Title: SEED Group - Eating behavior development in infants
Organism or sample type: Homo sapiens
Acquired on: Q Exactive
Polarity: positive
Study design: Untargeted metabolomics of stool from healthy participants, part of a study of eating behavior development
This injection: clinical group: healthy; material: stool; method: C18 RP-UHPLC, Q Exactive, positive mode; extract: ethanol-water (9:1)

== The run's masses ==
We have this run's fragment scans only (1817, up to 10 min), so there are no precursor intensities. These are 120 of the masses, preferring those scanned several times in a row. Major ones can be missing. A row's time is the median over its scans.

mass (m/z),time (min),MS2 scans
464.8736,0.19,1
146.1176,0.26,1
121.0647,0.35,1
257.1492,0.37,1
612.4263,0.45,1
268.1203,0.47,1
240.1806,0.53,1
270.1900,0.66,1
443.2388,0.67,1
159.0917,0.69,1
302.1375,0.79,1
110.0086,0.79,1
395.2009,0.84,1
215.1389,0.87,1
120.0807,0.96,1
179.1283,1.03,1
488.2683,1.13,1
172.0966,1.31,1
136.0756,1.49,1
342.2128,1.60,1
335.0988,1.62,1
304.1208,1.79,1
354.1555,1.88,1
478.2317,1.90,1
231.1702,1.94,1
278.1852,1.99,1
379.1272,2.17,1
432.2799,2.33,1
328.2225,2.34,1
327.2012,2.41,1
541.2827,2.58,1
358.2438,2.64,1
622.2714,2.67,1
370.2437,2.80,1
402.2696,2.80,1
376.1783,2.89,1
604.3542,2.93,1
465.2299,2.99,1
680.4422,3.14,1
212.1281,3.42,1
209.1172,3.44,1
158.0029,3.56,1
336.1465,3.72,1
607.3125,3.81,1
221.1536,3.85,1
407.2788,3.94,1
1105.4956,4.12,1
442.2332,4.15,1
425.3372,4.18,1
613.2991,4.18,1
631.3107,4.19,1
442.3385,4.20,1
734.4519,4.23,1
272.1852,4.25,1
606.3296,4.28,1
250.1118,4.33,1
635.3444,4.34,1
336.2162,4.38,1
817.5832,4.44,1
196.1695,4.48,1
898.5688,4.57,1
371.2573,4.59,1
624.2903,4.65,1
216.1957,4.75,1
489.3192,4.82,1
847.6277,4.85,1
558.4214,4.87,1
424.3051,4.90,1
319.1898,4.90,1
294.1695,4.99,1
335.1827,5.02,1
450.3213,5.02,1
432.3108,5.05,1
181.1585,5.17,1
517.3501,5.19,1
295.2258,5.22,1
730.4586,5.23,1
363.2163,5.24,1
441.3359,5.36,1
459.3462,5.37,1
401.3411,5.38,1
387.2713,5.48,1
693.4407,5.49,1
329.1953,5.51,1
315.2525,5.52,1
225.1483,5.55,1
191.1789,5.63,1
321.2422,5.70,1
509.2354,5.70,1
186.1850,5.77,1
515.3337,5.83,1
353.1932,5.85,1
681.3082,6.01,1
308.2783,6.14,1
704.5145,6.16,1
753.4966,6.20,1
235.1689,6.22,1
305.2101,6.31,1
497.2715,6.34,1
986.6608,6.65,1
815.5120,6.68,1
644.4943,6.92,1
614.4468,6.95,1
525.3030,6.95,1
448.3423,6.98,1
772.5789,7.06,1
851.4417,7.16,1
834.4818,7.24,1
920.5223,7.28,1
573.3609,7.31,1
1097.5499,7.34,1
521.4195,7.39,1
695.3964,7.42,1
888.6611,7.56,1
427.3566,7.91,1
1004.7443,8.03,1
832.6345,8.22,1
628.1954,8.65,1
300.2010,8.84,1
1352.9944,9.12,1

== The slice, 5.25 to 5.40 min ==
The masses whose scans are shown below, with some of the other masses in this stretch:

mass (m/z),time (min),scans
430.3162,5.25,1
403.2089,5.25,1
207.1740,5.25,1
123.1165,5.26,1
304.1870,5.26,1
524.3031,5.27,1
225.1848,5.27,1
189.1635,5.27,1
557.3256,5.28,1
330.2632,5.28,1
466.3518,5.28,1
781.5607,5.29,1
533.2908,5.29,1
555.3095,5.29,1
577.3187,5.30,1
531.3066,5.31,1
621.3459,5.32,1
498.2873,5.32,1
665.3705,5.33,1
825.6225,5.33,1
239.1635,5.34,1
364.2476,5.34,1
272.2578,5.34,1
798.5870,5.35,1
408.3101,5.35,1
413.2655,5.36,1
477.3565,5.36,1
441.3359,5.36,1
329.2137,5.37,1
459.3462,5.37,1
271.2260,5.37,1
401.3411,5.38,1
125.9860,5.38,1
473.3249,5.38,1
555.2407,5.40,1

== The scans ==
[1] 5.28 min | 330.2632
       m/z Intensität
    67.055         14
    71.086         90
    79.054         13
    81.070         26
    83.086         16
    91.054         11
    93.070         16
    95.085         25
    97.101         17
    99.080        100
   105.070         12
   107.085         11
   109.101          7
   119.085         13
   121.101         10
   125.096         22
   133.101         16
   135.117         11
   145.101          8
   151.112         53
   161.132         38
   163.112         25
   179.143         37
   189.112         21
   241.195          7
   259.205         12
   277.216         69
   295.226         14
Composition C18H36NO4+; not identified further. Estimated probability 0.99.
Assigned peaks:
- 67.055 C5H7+
- 71.086 C5H11+
- 79.054 C6H7+
- 81.070 C6H9+
- 83.086 C6H11+
- 91.054 C7H7+
- 93.070 C7H9+
- 95.085 C7H11+
- 97.101 C7H13+
- 99.080 C6H11O+
- 105.070 C8H9+
- 107.085 C8H11+
- 109.101 C8H13+
- 119.085 C9H11+
- 125.096 C8H13O+
- 133.101 C10H13+
- 135.117 C10H15+
- 145.101 C11H13+
- 151.112 C10H15O+
- 161.132 C12H17+
- 163.112 C11H15O+
- 179.143 C12H19O+
- 189.112 C9H17O4+
- 241.195 C18H25+
- 259.205 C18H27O+
- 277.216 C18H29O2+ (2 H2O + NH3 lost)
- 295.226 C18H31O3+ (H2O + NH3 lost)

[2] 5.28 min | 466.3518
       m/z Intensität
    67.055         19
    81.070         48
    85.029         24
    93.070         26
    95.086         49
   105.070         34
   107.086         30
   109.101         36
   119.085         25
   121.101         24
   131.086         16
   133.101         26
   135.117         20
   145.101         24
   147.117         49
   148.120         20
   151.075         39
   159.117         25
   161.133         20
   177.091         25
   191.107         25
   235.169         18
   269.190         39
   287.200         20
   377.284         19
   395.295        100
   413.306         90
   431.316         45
Likely formula C27H44O5 ([M+NH4]+, ion C27H48NO5+). Estimated probability 0.97.
Assigned peaks:
- 67.055 C5H7+
- 81.070 C6H9+
- 85.029 C4H5O2+
- 93.070 C7H9+
- 95.086 C7H11+
- 105.070 C8H9+
- 107.086 C8H11+
- 109.101 C8H13+
- 119.085 C9H11+
- 131.086 C10H11+
- 133.101 C10H13+
- 135.117 C10H15+
- 145.101 C11H13+
- 147.117 C11H15+
- 151.075 C9H11O2+
- 159.117 C12H15+
- 161.133 C12H17+
- 177.091 C11H13O2+
- 191.107 C12H15O2+
- 235.169 C15H23O2+
- 377.284 C27H37O+
- 395.295 C27H39O2+
- 413.306 C27H41O3+ (2 H2O + NH3 lost)
- 431.316 C27H43O4+ (H2O + NH3 lost)

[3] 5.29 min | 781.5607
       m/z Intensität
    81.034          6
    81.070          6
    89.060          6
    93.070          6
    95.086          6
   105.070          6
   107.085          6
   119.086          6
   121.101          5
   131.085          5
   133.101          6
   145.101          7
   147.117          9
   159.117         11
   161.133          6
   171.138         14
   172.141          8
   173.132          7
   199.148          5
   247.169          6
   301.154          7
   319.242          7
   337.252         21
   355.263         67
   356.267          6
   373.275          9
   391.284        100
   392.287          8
Composition C48H77O8+; not identified further. Estimated probability 0.99. Class: Steroids and steroid derivatives.
Assigned peaks:
- 81.034 C5H5O+
- 81.070 C6H9+
- 93.070 C7H9+
- 95.086 C7H11+
- 105.070 C8H9+
- 107.085 C8H11+
- 119.086 C9H11+
- 131.085 C10H11+
- 133.101 C10H13+
- 145.101 C11H13+
- 147.117 C11H15+
- 159.117 C12H15+
- 161.133 C12H17+
- 171.138 C10H19O2+
- 173.132 C13H17+
- 199.148 C15H19+
- 247.169 C16H23O2+
- 319.242 C24H31+
- 337.252 C24H33O+
- 355.263 C24H35O2+
- 373.275 C24H37O3+
- 391.284 C24H39O4+

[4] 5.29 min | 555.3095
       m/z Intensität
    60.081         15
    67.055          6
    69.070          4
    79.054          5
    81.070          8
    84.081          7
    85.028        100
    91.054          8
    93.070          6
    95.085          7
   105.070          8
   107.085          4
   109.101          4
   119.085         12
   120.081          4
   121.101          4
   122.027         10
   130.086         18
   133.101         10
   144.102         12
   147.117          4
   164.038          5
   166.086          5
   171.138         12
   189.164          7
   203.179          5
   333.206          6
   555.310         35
Ranked ion formulas (unconfirmed): C28H47N2O7S+, score 0.47. Fragments with one fitting formula: 144.102 C7H14NO2+, 133.101 C10H13+, 130.086 C6H12NO2+, 119.085 C9H11+, 105.070 C8H9+, 95.085 C7H11+, 93.070 C7H9+, 91.054 C7H7+, 85.028 C4H5O2+, 84.081 C5H10N+, 81.070 C6H9+, 79.054 C6H7+, 67.055 C5H7+, 60.081 C3H10N+.

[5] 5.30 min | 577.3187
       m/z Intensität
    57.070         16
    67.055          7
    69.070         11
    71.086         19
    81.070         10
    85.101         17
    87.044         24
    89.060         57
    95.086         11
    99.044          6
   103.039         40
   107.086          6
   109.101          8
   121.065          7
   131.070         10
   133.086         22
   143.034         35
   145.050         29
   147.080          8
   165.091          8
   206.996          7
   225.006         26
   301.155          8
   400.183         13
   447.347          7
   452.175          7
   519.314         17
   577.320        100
Best ion formula, uncertain: C26H50NaO12+. A better scan would help confirm this. Estimated probability 0.69.
Candidates for C26H50O12 [M+Na]+, with the chance of each:
- CCCCCCCC(=O)OCCOCCOCCOCCOCCOCCOCCOCCOCC(=O)O 0.21
- CCCCC(CC)C(=O)OCCOCCOCCOCCOCCOCCOCCOCCOCC(=O)O 0.12
- other 0.67
Assigned peaks:
- 57.070 C4H9+
- 67.055 C5H7+
- 69.070 C5H9+
- 71.086 C5H11+
- 81.070 C6H9+
- 85.101 C6H13+
- 87.044 C4H7O2+
- 89.060 C4H9O2+
- 95.086 C7H11+
- 99.044 C5H7O2+
- 103.039 C4H7O3+
- 107.086 C8H11+
- 109.101 C8H13+
- 121.065 C8H9O+
- 131.070 C6H11O3+
- 133.086 C6H13O3+
- 143.034 C6H7O4+
- 145.050 C6H9O4+
- 147.080 C10H11O+
- 165.091 C10H13O2+
- 577.320 precursor

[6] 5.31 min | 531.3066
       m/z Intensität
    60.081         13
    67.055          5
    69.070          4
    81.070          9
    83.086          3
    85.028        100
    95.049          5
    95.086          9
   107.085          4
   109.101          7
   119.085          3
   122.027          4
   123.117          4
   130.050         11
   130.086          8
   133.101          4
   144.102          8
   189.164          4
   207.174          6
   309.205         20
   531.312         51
Ranked ion formulas (unconfirmed): C29H43N2O7+, score 0.56. If C29H43N2O7+: fragments: 309.205 C18H29O4+, 207.174 C14H23O+, 189.164 C14H21+, 144.102 C7H14NO2+, 130.086 C6H12NO2+, 130.050 C5H8NO3+, 109.101 C8H13+, 107.085 C8H11+, 95.086 C7H11+, 95.049 C6H7O+, 85.028 C4H5O2+, 81.070 C6H9+, 67.055 C5H7+, 60.081 C3H10N+.

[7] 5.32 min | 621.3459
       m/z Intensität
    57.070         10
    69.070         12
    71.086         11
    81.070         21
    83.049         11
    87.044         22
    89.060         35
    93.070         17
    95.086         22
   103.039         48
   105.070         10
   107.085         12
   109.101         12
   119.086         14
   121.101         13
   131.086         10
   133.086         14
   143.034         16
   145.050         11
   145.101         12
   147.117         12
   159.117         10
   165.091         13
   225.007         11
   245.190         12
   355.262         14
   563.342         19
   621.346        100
Tentatively CCCCCCCC(=O)OCCOCCOCCOCCOCCOCCOCCOCCOCCOCC(=O)O (C28H54O13, [M+Na]+). Another ion of the same compound would help confirm this. Estimated probability 0.64.
Assigned peaks:
- 57.070 C4H9+
- 69.070 C5H9+
- 71.086 C5H11+
- 81.070 C6H9+
- 83.049 C5H7O+
- 87.044 C4H7O2+
- 89.060 C4H9O2+
- 93.070 C7H9+
- 95.086 C7H11+
- 103.039 C4H7O3+
- 105.070 C8H9+
- 107.085 C8H11+
- 109.101 C8H13+
- 119.086 C9H11+
- 131.086 C10H11+
- 133.086 C6H13O3+
- 143.034 C6H7O4+
- 145.050 C6H9O4+
- 145.101 C11H13+
- 147.117 C11H15+
- 159.117 C12H15+
- 165.091 C10H13O2+
- 245.190 C17H25O+
- 621.346 precursor

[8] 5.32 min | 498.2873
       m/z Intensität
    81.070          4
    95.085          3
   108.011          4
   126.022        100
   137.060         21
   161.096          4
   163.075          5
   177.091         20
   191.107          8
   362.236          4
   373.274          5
Likely formula C26H43NO6S ([M+H]+, ion C26H44NO6S+). Estimated probability 0.82.
Candidates for C26H43NO6S [M+H]+, with the chance of each:
- Cc1cc(O)cc2c1OC(C)(CCCC(C)CCCC(C)CCC(=O)NCCS(=O)(=O)O)CC2 (in silico) 0.13
- other 0.87
Assigned peaks:
- 108.011 C2H6NO2S+
- 126.022 C2H8NO3S+
- 137.060 C8H9O2+
- 163.075 C10H11O2+
- 177.091 C11H13O2+
- 191.107 C12H15O2+
- 373.274 C24H37O3+

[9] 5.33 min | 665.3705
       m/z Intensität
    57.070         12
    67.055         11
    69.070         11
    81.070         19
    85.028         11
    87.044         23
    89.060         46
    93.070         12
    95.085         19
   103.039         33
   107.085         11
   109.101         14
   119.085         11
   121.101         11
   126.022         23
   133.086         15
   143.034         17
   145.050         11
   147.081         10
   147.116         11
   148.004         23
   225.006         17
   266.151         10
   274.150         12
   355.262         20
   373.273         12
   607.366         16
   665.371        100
Fragments with one fitting formula: 147.116 C11H15+, 119.085 C9H11+, 109.101 C8H13+, 107.085 C8H11+, 103.039 C4H7O3+, 95.085 C7H11+, 93.070 C7H9+, 89.060 C4H9O2+, 87.044 C4H7O2+, 85.028 C4H5O2+, 81.070 C6H9+, 69.070 C5H9+, 67.055 C5H7+, 57.070 C4H9+.

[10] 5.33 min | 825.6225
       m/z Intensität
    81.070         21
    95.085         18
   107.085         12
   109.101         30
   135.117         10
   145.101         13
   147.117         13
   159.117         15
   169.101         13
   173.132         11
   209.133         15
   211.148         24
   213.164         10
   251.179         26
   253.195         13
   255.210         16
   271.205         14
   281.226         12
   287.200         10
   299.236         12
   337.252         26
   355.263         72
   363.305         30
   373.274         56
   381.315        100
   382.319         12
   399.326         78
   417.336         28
Fragments with one fitting formula: 173.132 C13H17+, 169.101 C13H13+, 159.117 C12H15+, 147.117 C11H15+, 145.101 C11H13+, 135.117 C10H15+, 109.101 C8H13+, 107.085 C8H11+, 95.085 C7H11+, 81.070 C6H9+.

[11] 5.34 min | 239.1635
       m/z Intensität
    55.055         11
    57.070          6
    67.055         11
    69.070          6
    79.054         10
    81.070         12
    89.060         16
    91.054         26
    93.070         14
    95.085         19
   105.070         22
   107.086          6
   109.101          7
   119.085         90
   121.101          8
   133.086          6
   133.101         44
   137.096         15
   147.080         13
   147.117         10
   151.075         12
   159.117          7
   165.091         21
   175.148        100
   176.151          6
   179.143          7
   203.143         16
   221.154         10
Composition C14H23O3+; not identified further. Estimated probability 1.00.
Assigned peaks:
- 55.055 C4H7+
- 57.070 C4H9+
- 67.055 C5H7+
- 69.070 C5H9+
- 79.054 C6H7+
- 81.070 C6H9+
- 91.054 C7H7+
- 93.070 C7H9+
- 95.085 C7H11+
- 105.070 C8H9+
- 107.086 C8H11+
- 109.101 C8H13+
- 119.085 C9H11+
- 133.101 C10H13+
- 137.096 C9H13O+
- 147.117 C11H15+ (C3H8O3 lost)
- 151.075 C9H11O2+ (C5H12O lost)
- 159.117 C12H15+
- 165.091 C10H13O2+ (C4H10O lost)
- 175.148 C13H19+ (CH2O2 + H2O lost)
- 179.143 C12H19O+ (C2H4O2 lost)
- 203.143 C14H19O+ (2 H2O lost)
- 221.154 C14H21O2+ (H2O lost)

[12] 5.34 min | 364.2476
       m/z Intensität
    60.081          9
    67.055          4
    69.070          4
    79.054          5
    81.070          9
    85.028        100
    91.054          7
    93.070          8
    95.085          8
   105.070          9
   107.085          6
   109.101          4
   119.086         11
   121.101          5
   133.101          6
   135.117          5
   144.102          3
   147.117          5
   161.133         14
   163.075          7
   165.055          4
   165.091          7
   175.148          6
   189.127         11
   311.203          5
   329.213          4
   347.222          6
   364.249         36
Composition C21H34NO4+; not identified further. Estimated probability 1.00.
Assigned peaks:
- 60.081 C3H10N+
- 67.055 C5H7+
- 79.054 C6H7+
- 81.070 C6H9+
- 85.028 C4H5O2+
- 91.054 C7H7+
- 93.070 C7H9+
- 95.085 C7H11+
- 105.070 C8H9+
- 107.085 C8H11+
- 109.101 C8H13+
- 119.086 C9H11+
- 133.101 C10H13+
- 135.117 C10H15+
- 147.117 C11H15+
- 161.133 C12H17+
- 163.075 C10H11O2+
- 165.091 C10H13O2+
- 175.148 C13H19+
- 189.127 C13H17O+
- 347.222 C21H31O4+ (NH3 lost)
- 364.249 precursor

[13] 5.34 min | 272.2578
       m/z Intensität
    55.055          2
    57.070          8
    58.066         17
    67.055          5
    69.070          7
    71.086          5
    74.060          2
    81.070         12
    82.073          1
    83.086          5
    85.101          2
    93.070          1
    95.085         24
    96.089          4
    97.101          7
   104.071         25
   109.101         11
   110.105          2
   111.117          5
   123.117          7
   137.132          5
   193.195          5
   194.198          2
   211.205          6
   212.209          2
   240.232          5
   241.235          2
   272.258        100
Composition C16H34NO2+; not identified further. Estimated probability 1.00.
Candidates for C16H33NO2 [M+H]+, with the chance of each:
- 2-(Dodecyldimethylammonio)acetate, CCCCCCCCCCCC[N+](C)(C)CC(=O)[O-] 0.19
- other 0.81
Assigned peaks:
- 55.055 C4H7+
- 57.070 C4H9+
- 58.066 C3H8N+
- 67.055 C5H7+
- 69.070 C5H9+
- 71.086 C5H11+
- 74.060 C3H8NO+
- 81.070 C6H9+
- 83.086 C6H11+
- 85.101 C6H13+
- 93.070 C7H9+
- 95.085 C7H11+
- 97.101 C7H13+
- 104.071 C4H10NO2+
- 109.101 C8H13+
- 111.117 C8H15+
- 123.117 C9H15+
- 137.132 C10H17+
- 193.195 C14H25+
- 211.205 C14H27O+ (C2H7NO lost)
- 240.232 C15H30NO+ (CH4O lost)
- 272.258 precursor

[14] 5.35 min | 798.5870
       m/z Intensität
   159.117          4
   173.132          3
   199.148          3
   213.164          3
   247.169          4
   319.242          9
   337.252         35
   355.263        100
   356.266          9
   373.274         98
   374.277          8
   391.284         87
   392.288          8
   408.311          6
Best ion formula, uncertain: C48H80NO8+. Another ion of the same compound would help confirm this. Estimated probability 0.81.
Assigned peaks:
- 159.117 C12H15+
- 319.242 C24H31+
- 337.252 C24H33O+
- 355.263 C24H35O2+
- 373.274 C24H37O3+
- 391.284 C24H39O4+
- 408.311 C24H42NO4+

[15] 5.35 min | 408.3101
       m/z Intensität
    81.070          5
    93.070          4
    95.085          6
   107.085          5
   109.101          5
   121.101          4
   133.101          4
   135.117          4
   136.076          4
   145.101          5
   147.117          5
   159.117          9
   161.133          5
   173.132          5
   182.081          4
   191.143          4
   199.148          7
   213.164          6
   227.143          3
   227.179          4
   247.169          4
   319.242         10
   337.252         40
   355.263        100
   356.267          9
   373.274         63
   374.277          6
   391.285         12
Tentatively 7alpha-hydroxy-3-oxo-5beta-cholan-24-oate, CC(CCC(=O)O)C1CCC2C3C(O)CC4CC(=O)CCC4(C)C3CCC12C or a related isomer (C24H38O4, [M+NH4]+). Estimated probability 0.67. Class: Steroids and steroid derivatives.
Assigned peaks:
- 81.070 C6H9+
- 95.085 C7H11+
- 107.085 C8H11+
- 109.101 C8H13+
- 133.101 C10H13+
- 135.117 C10H15+
- 145.101 C11H13+
- 147.117 C11H15+
- 159.117 C12H15+
- 161.133 C12H17+
- 173.132 C13H17+
- 182.081 C9H12NO3+
- 199.148 C15H19+
- 213.164 C16H21+
- 247.169 C16H23O2+
- 319.242 C24H31+
- 337.252 C24H33O+
- 355.263 C24H35O2+ (2 H2O + NH3 lost)
- 373.274 C24H37O3+ (H2O + NH3 lost)
- 391.285 C24H39O4+ (NH3 lost)

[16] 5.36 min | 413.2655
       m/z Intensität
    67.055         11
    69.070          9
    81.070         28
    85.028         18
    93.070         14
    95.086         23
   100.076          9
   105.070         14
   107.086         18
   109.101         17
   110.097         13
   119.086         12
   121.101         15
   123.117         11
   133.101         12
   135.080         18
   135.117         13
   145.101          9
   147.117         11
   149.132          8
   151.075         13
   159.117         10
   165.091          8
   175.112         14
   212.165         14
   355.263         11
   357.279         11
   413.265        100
Comes out with scan 15, and the two masses fit one molecule, C24H38O4, as [M+NH4]+ there and [M+Na]+ here. The ion is then C24H38NaO4+.
Candidates for C24H38O4 [M+Na]+, with the chance of each:
- 3a,7k-chenodeoxy-cholic-acid, CC(CCC(=O)O)C1CCC2C3C(=O)CC4CC(O)CCC4(C)C3CCC12C 0.11
- CC(CCC(=O)O)C1CCC2C3CC(=O)C4CC(O)CCC4(C)C3CCC12C 0.11
- 3alpha,12beta-Dihydroxy-5beta-chol-9(11)-en-24-oic Acid, CC(CCC(=O)O)C1CCC2C3CCC4CC(O)CCC4(C)C3=CC(O)C12C 0.04
- other 0.74
Assigned peaks:
- 67.055 C5H7+
- 69.070 C5H9+
- 81.070 C6H9+
- 85.028 C4H5O2+
- 93.070 C7H9+
- 95.086 C7H11+
- 105.070 C8H9+
- 107.086 C8H11+
- 109.101 C8H13+
- 119.086 C9H11+
- 123.117 C9H15+
- 133.101 C10H13+
- 135.080 C9H11O+
- 135.117 C10H15+
- 145.101 C11H13+
- 147.117 C11H15+
- 149.132 C11H17+
- 151.075 C9H11O2+
- 159.117 C12H15+
- 165.091 C10H13O2+
- 175.112 C12H15O+
- 355.263 C24H35O2+
- 413.265 precursor

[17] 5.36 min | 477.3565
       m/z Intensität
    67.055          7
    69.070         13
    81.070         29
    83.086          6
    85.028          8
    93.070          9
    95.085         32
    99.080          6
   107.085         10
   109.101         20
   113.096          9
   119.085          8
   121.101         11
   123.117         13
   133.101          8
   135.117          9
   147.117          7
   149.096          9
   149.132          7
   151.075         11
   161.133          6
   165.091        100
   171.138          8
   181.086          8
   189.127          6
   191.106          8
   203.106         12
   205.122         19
Composition C29H49O5+; not identified further. Estimated probability 0.98.
Assigned peaks:
- 67.055 C5H7+
- 69.070 C5H9+
- 81.070 C6H9+
- 83.086 C6H11+
- 85.028 C4H5O2+
- 93.070 C7H9+
- 95.085 C7H11+
- 99.080 C6H11O+
- 107.085 C8H11+
- 109.101 C8H13+
- 113.096 C7H13O+
- 119.085 C9H11+
- 123.117 C9H15+
- 133.101 C10H13+
- 135.117 C10H15+
- 147.117 C11H15+
- 149.096 C10H13O+
- 149.132 C11H17+
- 151.075 C9H11O2+
- 161.133 C12H17+
- 165.091 C10H13O2+
- 171.138 C10H19O2+
- 181.086 C10H13O3+
- 189.127 C13H17O+
- 191.106 C12H15O2+
- 203.106 C13H15O2+
- 205.122 C13H17O2+

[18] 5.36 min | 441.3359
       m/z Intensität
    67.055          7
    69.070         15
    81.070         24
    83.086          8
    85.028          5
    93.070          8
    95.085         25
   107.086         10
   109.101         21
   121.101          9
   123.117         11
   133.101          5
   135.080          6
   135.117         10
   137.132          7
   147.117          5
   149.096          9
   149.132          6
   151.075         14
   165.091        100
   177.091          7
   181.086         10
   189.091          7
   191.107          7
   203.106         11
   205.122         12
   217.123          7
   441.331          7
Likely formula C29H44O3 ([M+H]+, ion C29H45O3+). Estimated probability 0.79. Class: Prenol lipids.
Candidates for C29H44O3 [M+H]+, with the chance of each:
- Vatiquinone, CC(C)=CCCC(C)=CCCC(C)=CCCC(C)(O)CCC1=C(C)C(=O)C(C)=C(C)C1=O 0.41
- 13'-hydroxy-alpha-tocotrienol, CC(=CCCC(C)=CCCC(C)=CCCC1(C)CCc2c(C)c(O)c(C)c(C)c2O1)CO 0.13
- CC(C)=CCCC(C)=CCCC(C)=CCCC1(C)CCc2c(CO)c(O)c(C)c(C)c2O1 0.06
- other 0.40
Assigned peaks:
- 67.055 C5H7+
- 69.070 C5H9+
- 81.070 C6H9+
- 83.086 C6H11+
- 85.028 C4H5O2+
- 93.070 C7H9+
- 95.085 C7H11+
- 107.086 C8H11+
- 109.101 C8H13+
- 123.117 C9H15+
- 133.101 C10H13+
- 135.080 C9H11O+
- 135.117 C10H15+
- 137.132 C10H17+
- 147.117 C11H15+
- 149.096 C10H13O+
- 149.132 C11H17+
- 151.075 C9H11O2+
- 165.091 C10H13O2+
- 177.091 C11H13O2+
- 181.086 C10H13O3+
- 189.091 C12H13O2+
- 191.107 C12H15O2+
- 203.106 C13H15O2+
- 205.122 C13H17O2+
- 217.123 C14H17O2+
- 441.331 precursor

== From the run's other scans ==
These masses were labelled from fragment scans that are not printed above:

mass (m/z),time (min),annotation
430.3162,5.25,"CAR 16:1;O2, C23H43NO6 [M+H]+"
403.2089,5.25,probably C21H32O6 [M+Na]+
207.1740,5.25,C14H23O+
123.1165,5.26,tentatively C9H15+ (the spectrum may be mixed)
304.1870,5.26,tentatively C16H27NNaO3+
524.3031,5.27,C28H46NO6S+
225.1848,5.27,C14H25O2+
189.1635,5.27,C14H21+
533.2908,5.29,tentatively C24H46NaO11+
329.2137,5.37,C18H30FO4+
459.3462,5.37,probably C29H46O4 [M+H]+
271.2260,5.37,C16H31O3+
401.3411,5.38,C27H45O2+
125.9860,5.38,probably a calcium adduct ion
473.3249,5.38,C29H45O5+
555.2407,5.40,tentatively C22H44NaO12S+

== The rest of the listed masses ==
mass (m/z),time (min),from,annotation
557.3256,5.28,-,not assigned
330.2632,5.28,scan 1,C18H36NO4+
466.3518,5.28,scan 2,probably C27H44O5 [M+NH4]+
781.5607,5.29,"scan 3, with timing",probably [2M+H]+ of the molecule that gives 408.3101 (tentatively 7alpha-hydroxy-3-oxo-5beta-cholan-24-oate or an isomer)
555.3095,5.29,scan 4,not assigned
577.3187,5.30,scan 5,tentatively C26H50NaO12+
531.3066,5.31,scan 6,not assigned
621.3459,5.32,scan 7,"tentatively CCCCCCCC(=O)OCCOCCOCCOCCOCCOCCOCCOCCOCCOCC(=O)O, C28H54O13 [M+Na]+, usually a lab contaminant"
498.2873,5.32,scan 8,probably C26H43NO6S [M+H]+
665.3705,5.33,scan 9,not assigned
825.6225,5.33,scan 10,not assigned
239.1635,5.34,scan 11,C14H23O3+
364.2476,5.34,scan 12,C21H34NO4+
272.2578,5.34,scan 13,C16H34NO2+
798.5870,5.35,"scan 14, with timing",probably [2M+NH4]+ of the molecule that gives 408.3101 (tentatively 7alpha-hydroxy-3-oxo-5beta-cholan-24-oate or an isomer)
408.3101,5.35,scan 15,"tentatively 7alpha-hydroxy-3-oxo-5beta-cholan-24-oate or an isomer, C24H38O4 [M+NH4]+"
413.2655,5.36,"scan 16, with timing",probably [M+Na]+ of the molecule that gives 408.3101 (tentatively 7alpha-hydroxy-3-oxo-5beta-cholan-24-oate or an isomer)
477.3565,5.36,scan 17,C29H49O5+
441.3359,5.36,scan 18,probably C29H44O3 [M+H]+

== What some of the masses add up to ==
- At 5.35 min, 4 masses probably come from one molecule, tentatively 7alpha-hydroxy-3-oxo-5beta-cholan-24-oate or an isomer (C24H38O4): 408.3101 [M+NH4]+, 413.2655 [M+Na]+, 781.5607 [2M+H]+ and 798.5870 [2M+NH4]+.